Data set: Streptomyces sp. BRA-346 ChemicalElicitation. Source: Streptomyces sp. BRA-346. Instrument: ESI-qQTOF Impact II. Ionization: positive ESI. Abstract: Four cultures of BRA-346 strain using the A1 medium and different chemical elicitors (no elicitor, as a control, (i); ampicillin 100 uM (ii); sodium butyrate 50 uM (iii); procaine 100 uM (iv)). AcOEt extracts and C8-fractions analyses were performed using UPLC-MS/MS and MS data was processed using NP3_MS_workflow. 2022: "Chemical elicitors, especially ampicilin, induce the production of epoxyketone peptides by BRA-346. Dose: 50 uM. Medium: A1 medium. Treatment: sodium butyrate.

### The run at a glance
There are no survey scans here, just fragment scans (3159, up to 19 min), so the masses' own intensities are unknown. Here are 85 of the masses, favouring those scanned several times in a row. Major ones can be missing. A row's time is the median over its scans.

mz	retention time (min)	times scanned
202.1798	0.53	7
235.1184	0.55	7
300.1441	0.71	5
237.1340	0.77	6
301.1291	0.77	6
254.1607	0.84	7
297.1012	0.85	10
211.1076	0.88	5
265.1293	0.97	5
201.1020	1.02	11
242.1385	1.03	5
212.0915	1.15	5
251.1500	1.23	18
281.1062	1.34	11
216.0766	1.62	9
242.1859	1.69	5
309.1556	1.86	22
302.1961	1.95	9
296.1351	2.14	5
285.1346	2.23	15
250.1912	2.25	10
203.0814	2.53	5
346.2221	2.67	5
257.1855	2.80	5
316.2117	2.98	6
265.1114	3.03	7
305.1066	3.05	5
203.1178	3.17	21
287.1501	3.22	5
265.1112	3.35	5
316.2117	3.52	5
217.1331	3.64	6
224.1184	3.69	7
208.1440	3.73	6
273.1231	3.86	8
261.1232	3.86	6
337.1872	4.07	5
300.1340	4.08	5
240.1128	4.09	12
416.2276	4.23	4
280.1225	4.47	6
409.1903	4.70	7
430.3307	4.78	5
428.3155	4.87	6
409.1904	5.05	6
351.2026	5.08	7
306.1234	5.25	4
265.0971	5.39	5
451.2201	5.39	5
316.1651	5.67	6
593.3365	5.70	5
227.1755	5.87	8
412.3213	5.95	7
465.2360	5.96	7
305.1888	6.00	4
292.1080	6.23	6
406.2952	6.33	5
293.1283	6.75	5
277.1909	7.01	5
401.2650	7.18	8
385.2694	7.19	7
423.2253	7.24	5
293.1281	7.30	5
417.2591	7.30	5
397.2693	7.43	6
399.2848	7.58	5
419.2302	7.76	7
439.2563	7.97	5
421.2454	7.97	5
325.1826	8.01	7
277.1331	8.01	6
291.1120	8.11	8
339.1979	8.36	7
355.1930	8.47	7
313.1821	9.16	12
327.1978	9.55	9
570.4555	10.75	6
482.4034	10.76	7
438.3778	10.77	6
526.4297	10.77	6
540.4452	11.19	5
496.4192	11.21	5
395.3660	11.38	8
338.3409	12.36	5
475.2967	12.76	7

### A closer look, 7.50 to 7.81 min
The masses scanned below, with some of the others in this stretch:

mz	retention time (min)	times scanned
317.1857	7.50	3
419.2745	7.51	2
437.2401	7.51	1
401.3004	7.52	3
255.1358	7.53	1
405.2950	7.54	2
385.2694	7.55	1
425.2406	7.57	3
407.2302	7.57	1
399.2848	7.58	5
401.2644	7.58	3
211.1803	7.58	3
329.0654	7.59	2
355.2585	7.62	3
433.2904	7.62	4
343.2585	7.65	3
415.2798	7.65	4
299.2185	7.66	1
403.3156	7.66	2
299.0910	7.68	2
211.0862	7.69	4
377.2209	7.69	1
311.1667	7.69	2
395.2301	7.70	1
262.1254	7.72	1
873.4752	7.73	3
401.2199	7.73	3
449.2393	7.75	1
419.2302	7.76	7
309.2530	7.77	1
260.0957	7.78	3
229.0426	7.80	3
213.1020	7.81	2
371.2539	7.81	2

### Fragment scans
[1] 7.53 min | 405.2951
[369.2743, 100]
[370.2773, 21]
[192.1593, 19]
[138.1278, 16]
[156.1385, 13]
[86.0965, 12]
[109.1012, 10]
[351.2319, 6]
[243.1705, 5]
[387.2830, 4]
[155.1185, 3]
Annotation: [M+H]+ of C20H40N2O6; a weak lead is CC(C)CCCCC(=O)NC(CO)C(=O)NC(CC(C)C)C(O)C(C)(O)CO or something close to it. Likely class: Carboxylic acids and derivatives.
Fragment ions: 86.0965 C5H12N+; 109.1012 C8H13+; 138.1278 C9H16N+; 156.1385 C9H18NO+; 192.1593 C9H22NO3+; 243.1705 C12H23N2O3+; 369.2743 C20H37N2O4+ (loss of 2 H2O); 387.2830 C20H39N2O5+ (loss of H2O)
Candidates for C20H40N2O6 [M+H]+, with the chance of each: CC(C)CCCCC(=O)NC(CO)C(=O)NC(CC(C)C)C(O)C(C)(O)CO: 40%; other: 60%

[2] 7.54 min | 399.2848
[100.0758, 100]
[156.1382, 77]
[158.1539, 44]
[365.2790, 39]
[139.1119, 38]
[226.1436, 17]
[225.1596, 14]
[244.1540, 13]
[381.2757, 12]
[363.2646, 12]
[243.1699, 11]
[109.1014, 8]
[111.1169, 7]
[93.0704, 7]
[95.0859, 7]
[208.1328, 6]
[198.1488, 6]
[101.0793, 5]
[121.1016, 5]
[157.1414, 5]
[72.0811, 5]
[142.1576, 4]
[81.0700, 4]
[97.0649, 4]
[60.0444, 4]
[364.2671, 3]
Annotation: Composition C21H39N2O5+; not identified further.
Fragment ions: 72.0811 C4H10N+; 81.0700 C6H9+; 93.0704 C7H9+; 95.0859 C7H11+; 100.0758 C5H10NO+; 109.1014 C8H13+; 111.1169 C8H15+; 121.1016 C9H13+; 139.1119 C9H15O+; 156.1382 C9H18NO+; 158.1539 C9H20NO+; 198.1488 C11H20NO2+; 208.1328 C12H18NO2+; 225.1596 C12H21N2O2+; 226.1436 C12H20NO3+; 243.1699 C12H23N2O3+; 244.1540 C12H22NO4+; 363.2646 C21H35N2O3+ (loss of 2 H2O); 381.2757 C21H37N2O4+ (loss of H2O)

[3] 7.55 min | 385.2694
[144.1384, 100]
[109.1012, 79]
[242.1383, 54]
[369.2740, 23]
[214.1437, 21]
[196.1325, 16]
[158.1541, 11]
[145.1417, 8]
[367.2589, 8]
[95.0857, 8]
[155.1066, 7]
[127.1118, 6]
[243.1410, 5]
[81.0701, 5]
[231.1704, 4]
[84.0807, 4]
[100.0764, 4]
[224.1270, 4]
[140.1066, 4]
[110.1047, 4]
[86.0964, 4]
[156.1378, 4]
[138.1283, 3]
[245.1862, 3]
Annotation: Composition C20H37N2O5+; not identified further. Likely class: Carboxylic acids and derivatives.
Fragment ions: 81.0701 C6H9+; 84.0807 C5H10N+; 95.0857 C7H11+; 100.0764 C5H10NO+; 109.1012 C8H13+; 127.1118 C8H15O+; 144.1384 C8H18NO+; 155.1066 C9H15O2+; 158.1541 C9H20NO+; 196.1325 C11H18NO2+; 214.1437 C11H20NO3+; 231.1704 C11H23N2O3+; 242.1383 C12H20NO4+; 367.2589 C20H35N2O4+ (loss of H2O)

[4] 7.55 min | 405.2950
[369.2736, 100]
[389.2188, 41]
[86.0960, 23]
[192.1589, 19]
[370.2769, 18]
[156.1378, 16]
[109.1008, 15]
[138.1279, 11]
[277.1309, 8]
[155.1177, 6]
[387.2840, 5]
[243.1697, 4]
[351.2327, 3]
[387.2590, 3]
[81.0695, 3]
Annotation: Likely formula C20H40N2O6 ([M+H]+, ion C20H41N2O6+).
Fragment ions: 86.0960 C5H12N+; 109.1008 C8H13+; 138.1279 C9H16N+; 155.1177 C8H15N2O+; 156.1378 C9H18NO+; 192.1589 C9H22NO3+; 369.2736 C20H37N2O4+ (loss of 2 H2O); 387.2840 C20H39N2O5+ (loss of H2O)
Candidates for C20H40N2O6 [M+H]+, with the chance of each: CC(C)CCCCC(=O)NC(CO)C(=O)NC(CC(C)C)C(O)C(C)(O)CO: 40%; other: 60%

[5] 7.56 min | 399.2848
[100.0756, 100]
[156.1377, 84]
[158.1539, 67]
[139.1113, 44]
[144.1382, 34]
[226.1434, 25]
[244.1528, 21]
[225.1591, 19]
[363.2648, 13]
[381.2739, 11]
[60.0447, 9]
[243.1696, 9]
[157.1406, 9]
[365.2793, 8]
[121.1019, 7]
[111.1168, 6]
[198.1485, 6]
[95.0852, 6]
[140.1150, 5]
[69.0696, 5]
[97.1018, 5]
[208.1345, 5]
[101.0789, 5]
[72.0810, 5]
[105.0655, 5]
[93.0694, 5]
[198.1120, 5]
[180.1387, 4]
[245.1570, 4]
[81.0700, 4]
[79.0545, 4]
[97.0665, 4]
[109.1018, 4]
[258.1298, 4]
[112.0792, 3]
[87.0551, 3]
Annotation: Composition C21H39N2O5+; not identified further.
Fragment ions: 60.0447 C2H6NO+; 69.0696 C5H9+; 72.0810 C4H10N+; 81.0700 C6H9+; 93.0694 C7H9+; 95.0852 C7H11+; 97.1018 C7H13+; 100.0756 C5H10NO+; 105.0655 C3H9N2O2+; 111.1168 C8H15+; 121.1019 C9H13+; 139.1113 C9H15O+; 144.1382 C8H18NO+; 156.1377 C9H18NO+; 158.1539 C9H20NO+; 180.1387 C11H18NO+; 198.1120 C10H16NO3+; 198.1485 C11H20NO2+; 225.1591 C12H21N2O2+; 226.1434 C12H20NO3+; 243.1696 C12H23N2O3+; 363.2648 C21H35N2O3+ (loss of 2 H2O); 381.2739 C21H37N2O4+ (loss of H2O)

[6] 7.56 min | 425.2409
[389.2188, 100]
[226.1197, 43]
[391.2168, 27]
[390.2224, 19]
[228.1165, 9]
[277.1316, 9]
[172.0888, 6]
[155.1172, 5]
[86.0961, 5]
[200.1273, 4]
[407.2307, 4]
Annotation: Likely formula C20H38N2O5 ([M+K]+, ion C20H38KN2O5+). Another ion of the same compound would help confirm this.
Fragment ions: 86.0961 C5H12N+; 155.1172 C8H15N2O+; 226.1197 C10H21KNO2+; 277.1316 C13H22KN2O2+; 389.2188 C20H34KN2O3+ (loss of 2 H2O)

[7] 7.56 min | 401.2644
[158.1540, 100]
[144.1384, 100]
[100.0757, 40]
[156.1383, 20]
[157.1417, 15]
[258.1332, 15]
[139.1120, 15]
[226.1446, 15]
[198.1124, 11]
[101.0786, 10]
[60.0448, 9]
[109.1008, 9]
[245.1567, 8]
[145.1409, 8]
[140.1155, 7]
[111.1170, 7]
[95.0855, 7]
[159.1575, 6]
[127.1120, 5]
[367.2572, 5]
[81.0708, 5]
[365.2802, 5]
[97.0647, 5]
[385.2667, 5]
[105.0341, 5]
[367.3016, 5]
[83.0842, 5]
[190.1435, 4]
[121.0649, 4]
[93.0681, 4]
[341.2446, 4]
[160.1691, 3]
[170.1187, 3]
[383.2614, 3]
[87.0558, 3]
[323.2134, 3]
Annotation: Likely formula C20H36N2O6 ([M+H]+, ion C20H37N2O6+). Likely class: Carboxylic acids and derivatives. A better scan would help confirm this.
Fragment ions: 60.0448 C2H6NO+; 81.0708 C6H9+; 95.0855 C7H11+; 97.0647 C6H9O+; 100.0757 C5H10NO+; 105.0341 C7H5O+; 109.1008 C8H13+; 111.1170 C8H15+; 127.1120 C8H15O+; 139.1120 C9H15O+; 144.1384 C8H18NO+; 156.1383 C9H18NO+; 158.1540 C9H20NO+; 190.1435 C9H20NO3+; 198.1124 C10H16NO3+; 226.1446 C12H20NO3+; 258.1332 C12H20NO5+
Candidates for C20H36N2O6 [M+H]+, with the chance of each: C=C(C)CC(NC(=O)C(CO)NC(=O)CCCCC(C)C)C(O)C1(CO)CO1 (in silico): 15%; other: 85%

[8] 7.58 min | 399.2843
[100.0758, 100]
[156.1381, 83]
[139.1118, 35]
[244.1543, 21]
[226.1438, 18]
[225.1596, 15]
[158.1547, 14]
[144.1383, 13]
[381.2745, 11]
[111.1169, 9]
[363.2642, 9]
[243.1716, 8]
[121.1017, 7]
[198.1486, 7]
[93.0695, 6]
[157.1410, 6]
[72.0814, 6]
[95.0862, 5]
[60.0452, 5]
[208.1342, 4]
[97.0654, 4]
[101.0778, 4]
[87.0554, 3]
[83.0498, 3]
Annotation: Composition C21H39N2O5+; not identified further.
Fragment ions: 60.0452 C2H6NO+; 72.0814 C4H10N+; 93.0695 C7H9+; 95.0862 C7H11+; 97.0654 C6H9O+; 100.0758 C5H10NO+; 111.1169 C8H15+; 121.1017 C9H13+; 139.1118 C9H15O+; 144.1383 C8H18NO+; 156.1381 C9H18NO+; 158.1547 C9H20NO+; 198.1486 C11H20NO2+; 208.1342 C12H18NO2+; 225.1596 C12H21N2O2+; 226.1438 C12H20NO3+; 243.1716 C12H23N2O3+; 244.1543 C12H22NO4+; 363.2642 C21H35N2O3+ (loss of 2 H2O); 381.2745 C21H37N2O4+ (loss of H2O)

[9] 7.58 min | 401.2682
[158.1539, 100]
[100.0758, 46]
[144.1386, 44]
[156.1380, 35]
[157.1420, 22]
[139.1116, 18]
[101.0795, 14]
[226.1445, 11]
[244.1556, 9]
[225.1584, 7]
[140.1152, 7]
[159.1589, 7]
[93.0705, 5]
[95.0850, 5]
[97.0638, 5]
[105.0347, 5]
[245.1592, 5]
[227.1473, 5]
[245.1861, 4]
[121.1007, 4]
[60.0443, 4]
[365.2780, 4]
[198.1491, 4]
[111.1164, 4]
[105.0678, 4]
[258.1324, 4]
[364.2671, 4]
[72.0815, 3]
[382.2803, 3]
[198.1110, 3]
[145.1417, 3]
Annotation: By mass alone: 144.1386 C8H18NO+, 100.0758 C5H10NO+, 95.0850 C7H11+, 93.0705 C7H9+.

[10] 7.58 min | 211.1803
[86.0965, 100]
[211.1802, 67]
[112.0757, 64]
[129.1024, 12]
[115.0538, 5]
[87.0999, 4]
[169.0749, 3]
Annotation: Likely N-cyclohexylpiperidine-1-carboxamide, O=C(NC1CCCCC1)N1CCCCC1 (C12H22N2O, [M+H]+).
Fragment ions: 86.0965 C5H12N+ from *N1CCCCC1; 112.0757 C6H10NO+ from *C(=O)N1CCCCC1; 115.0538 C9H7+; 129.1024 C6H13N2O+ from *NC(=O)N1CCCCC1; 211.1802 C12H23N2O+ (precursor)
Candidates for C12H22N2O [M+H]+, with the chance of each: N-cyclohexylpiperidine-1-carboxamide, O=C(NC1CCCCC1)N1CCCCC1: 72%; other: 28%

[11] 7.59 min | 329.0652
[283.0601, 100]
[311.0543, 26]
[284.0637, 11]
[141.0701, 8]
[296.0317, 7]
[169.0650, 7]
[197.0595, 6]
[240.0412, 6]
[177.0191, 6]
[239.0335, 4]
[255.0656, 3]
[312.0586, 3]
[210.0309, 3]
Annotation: Likely formula C17H12O7 ([M+H]+, ion C17H13O7+).
Fragment ions: 141.0701 C11H9+; 169.0650 C12H9O+; 177.0191 C9H5O4+; 197.0595 C13H9O2+; 283.0601 C16H11O5+ (loss of CH2O2); 311.0543 C17H11O6+ (loss of H2O)

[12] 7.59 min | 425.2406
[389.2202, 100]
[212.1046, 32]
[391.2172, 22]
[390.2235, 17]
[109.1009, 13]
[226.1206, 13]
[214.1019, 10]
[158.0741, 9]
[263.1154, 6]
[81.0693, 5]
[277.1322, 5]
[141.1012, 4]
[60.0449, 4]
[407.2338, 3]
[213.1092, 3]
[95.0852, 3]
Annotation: Precursor loses 2 H2O to 389.2202. By mass alone: 109.1009 C8H13+.

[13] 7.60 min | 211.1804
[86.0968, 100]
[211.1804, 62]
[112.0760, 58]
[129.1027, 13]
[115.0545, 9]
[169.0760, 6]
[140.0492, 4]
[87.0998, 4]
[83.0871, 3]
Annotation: Likely N-cyclohexylpiperidine-1-carboxamide, O=C(NC1CCCCC1)N1CCCCC1 (C12H22N2O, [M+H]+).
Fragment ions: 86.0968 C5H12N+ from *N1CCCCC1; 112.0760 C6H10NO+ from *C(=O)N1CCCCC1; 115.0545 C9H7+; 129.1027 C6H13N2O+ from *NC(=O)N1CCCCC1; 211.1804 C12H23N2O+ (precursor)
Candidates for C12H22N2O [M+H]+, with the chance of each: N-cyclohexylpiperidine-1-carboxamide, O=C(NC1CCCCC1)N1CCCCC1: 72%; other: 28%

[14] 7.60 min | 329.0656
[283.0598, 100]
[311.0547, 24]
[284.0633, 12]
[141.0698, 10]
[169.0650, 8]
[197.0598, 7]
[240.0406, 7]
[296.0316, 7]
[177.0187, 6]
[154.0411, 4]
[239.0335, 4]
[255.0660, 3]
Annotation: Likely formula C17H12O7 ([M+H]+, ion C17H13O7+).
Fragment ions: 141.0698 C11H9+; 169.0650 C12H9O+; 177.0187 C9H5O4+; 197.0598 C13H9O2+; 283.0598 C16H11O5+ (loss of CH2O2); 311.0547 C17H11O6+ (loss of H2O)

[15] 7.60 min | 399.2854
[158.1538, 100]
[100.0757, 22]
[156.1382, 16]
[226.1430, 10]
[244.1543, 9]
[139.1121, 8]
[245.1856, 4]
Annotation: Composition C21H39N2O5+; not identified further.
Fragment ions: 100.0757 C5H10NO+; 139.1121 C9H15O+; 156.1382 C9H18NO+; 158.1538 C9H20NO+; 226.1430 C12H20NO3+; 244.1543 C12H22NO4+

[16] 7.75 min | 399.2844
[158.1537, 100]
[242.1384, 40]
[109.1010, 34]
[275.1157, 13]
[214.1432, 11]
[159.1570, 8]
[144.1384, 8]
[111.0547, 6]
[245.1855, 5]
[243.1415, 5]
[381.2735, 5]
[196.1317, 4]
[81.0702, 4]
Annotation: Tentative composition C21H39N2O5+.
Fragment ions: 109.1010 C8H13+; 111.0547 C5H7N2O+; 144.1384 C8H18NO+; 158.1537 C9H20NO+; 214.1432 C11H20NO3+; 242.1384 C12H20NO4+; 245.1855 C12H25N2O3+; 381.2735 C21H37N2O4+ (loss of H2O)

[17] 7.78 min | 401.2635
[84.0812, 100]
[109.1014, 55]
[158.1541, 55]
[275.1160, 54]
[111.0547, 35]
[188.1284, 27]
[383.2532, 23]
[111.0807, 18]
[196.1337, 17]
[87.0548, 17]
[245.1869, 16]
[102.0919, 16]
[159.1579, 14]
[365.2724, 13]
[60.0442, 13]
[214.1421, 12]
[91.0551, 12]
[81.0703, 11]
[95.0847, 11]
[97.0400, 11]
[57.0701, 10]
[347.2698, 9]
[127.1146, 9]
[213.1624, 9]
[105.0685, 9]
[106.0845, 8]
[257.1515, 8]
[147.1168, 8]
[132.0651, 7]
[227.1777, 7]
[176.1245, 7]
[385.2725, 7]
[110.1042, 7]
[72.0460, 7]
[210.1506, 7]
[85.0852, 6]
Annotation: Likely formula C20H36N2O6 ([M+H]+, ion C20H37N2O6+).
Fragment ions: 57.0701 C4H9+; 60.0442 C2H6NO+; 81.0703 C6H9+; 84.0812 C5H10N+; 87.0548 C3H7N2O+; 91.0551 C7H7+; 95.0847 C7H11+; 97.0400 C4H5N2O+; 102.0919 C5H12NO+; 109.1014 C8H13+; 111.0547 C5H7N2O+; 111.0807 C7H11O+; 132.0651 C5H10NO3+; 147.1168 C11H15+; 158.1541 C9H20NO+; 188.1284 C9H18NO3+; 196.1337 C11H18NO2+; 245.1869 C12H25N2O3+; 383.2532 C20H35N2O5+ (loss of H2O)
Candidates for C20H36N2O6 [M+H]+, with the chance of each: CC(C)CCCCC(=O)NC(CO)C(=O)NC(CC(C)C)C(=O)C1(CO)CO1: 38%; other: 62%

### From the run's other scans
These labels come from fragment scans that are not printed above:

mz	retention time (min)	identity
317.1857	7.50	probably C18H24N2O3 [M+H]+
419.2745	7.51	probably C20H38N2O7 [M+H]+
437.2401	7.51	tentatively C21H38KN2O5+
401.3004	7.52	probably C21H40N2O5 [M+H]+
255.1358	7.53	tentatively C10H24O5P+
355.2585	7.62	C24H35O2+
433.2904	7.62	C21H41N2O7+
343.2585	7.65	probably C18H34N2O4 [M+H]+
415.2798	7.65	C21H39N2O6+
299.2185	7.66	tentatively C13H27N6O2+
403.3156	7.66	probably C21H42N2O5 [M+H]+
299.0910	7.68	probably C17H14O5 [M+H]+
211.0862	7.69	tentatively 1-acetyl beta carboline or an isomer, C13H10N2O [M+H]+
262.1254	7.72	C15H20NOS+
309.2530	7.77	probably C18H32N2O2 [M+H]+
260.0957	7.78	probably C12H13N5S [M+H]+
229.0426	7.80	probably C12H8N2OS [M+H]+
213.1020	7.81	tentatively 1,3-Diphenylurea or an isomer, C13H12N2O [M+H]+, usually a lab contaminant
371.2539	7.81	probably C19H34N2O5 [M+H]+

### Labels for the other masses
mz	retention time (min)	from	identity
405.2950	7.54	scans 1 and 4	tentatively CC(C)CCCCC(=O)NC(CO)C(=O)NC(CC(C)C)C(O)C(C)(O)CO or an isomer, C20H40N2O6 [M+H]+
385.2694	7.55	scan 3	C20H37N2O5+
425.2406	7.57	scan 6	probably C20H38N2O5 [M+K]+
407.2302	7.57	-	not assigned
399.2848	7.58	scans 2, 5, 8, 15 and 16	C21H39N2O5+
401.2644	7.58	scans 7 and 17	probably C20H36N2O6 [M+H]+
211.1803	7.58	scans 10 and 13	likely N-cyclohexylpiperidine-1-carboxamide, C12H22N2O [M+H]+, usually a lab contaminant
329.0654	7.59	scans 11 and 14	probably C17H12O7 [M+H]+
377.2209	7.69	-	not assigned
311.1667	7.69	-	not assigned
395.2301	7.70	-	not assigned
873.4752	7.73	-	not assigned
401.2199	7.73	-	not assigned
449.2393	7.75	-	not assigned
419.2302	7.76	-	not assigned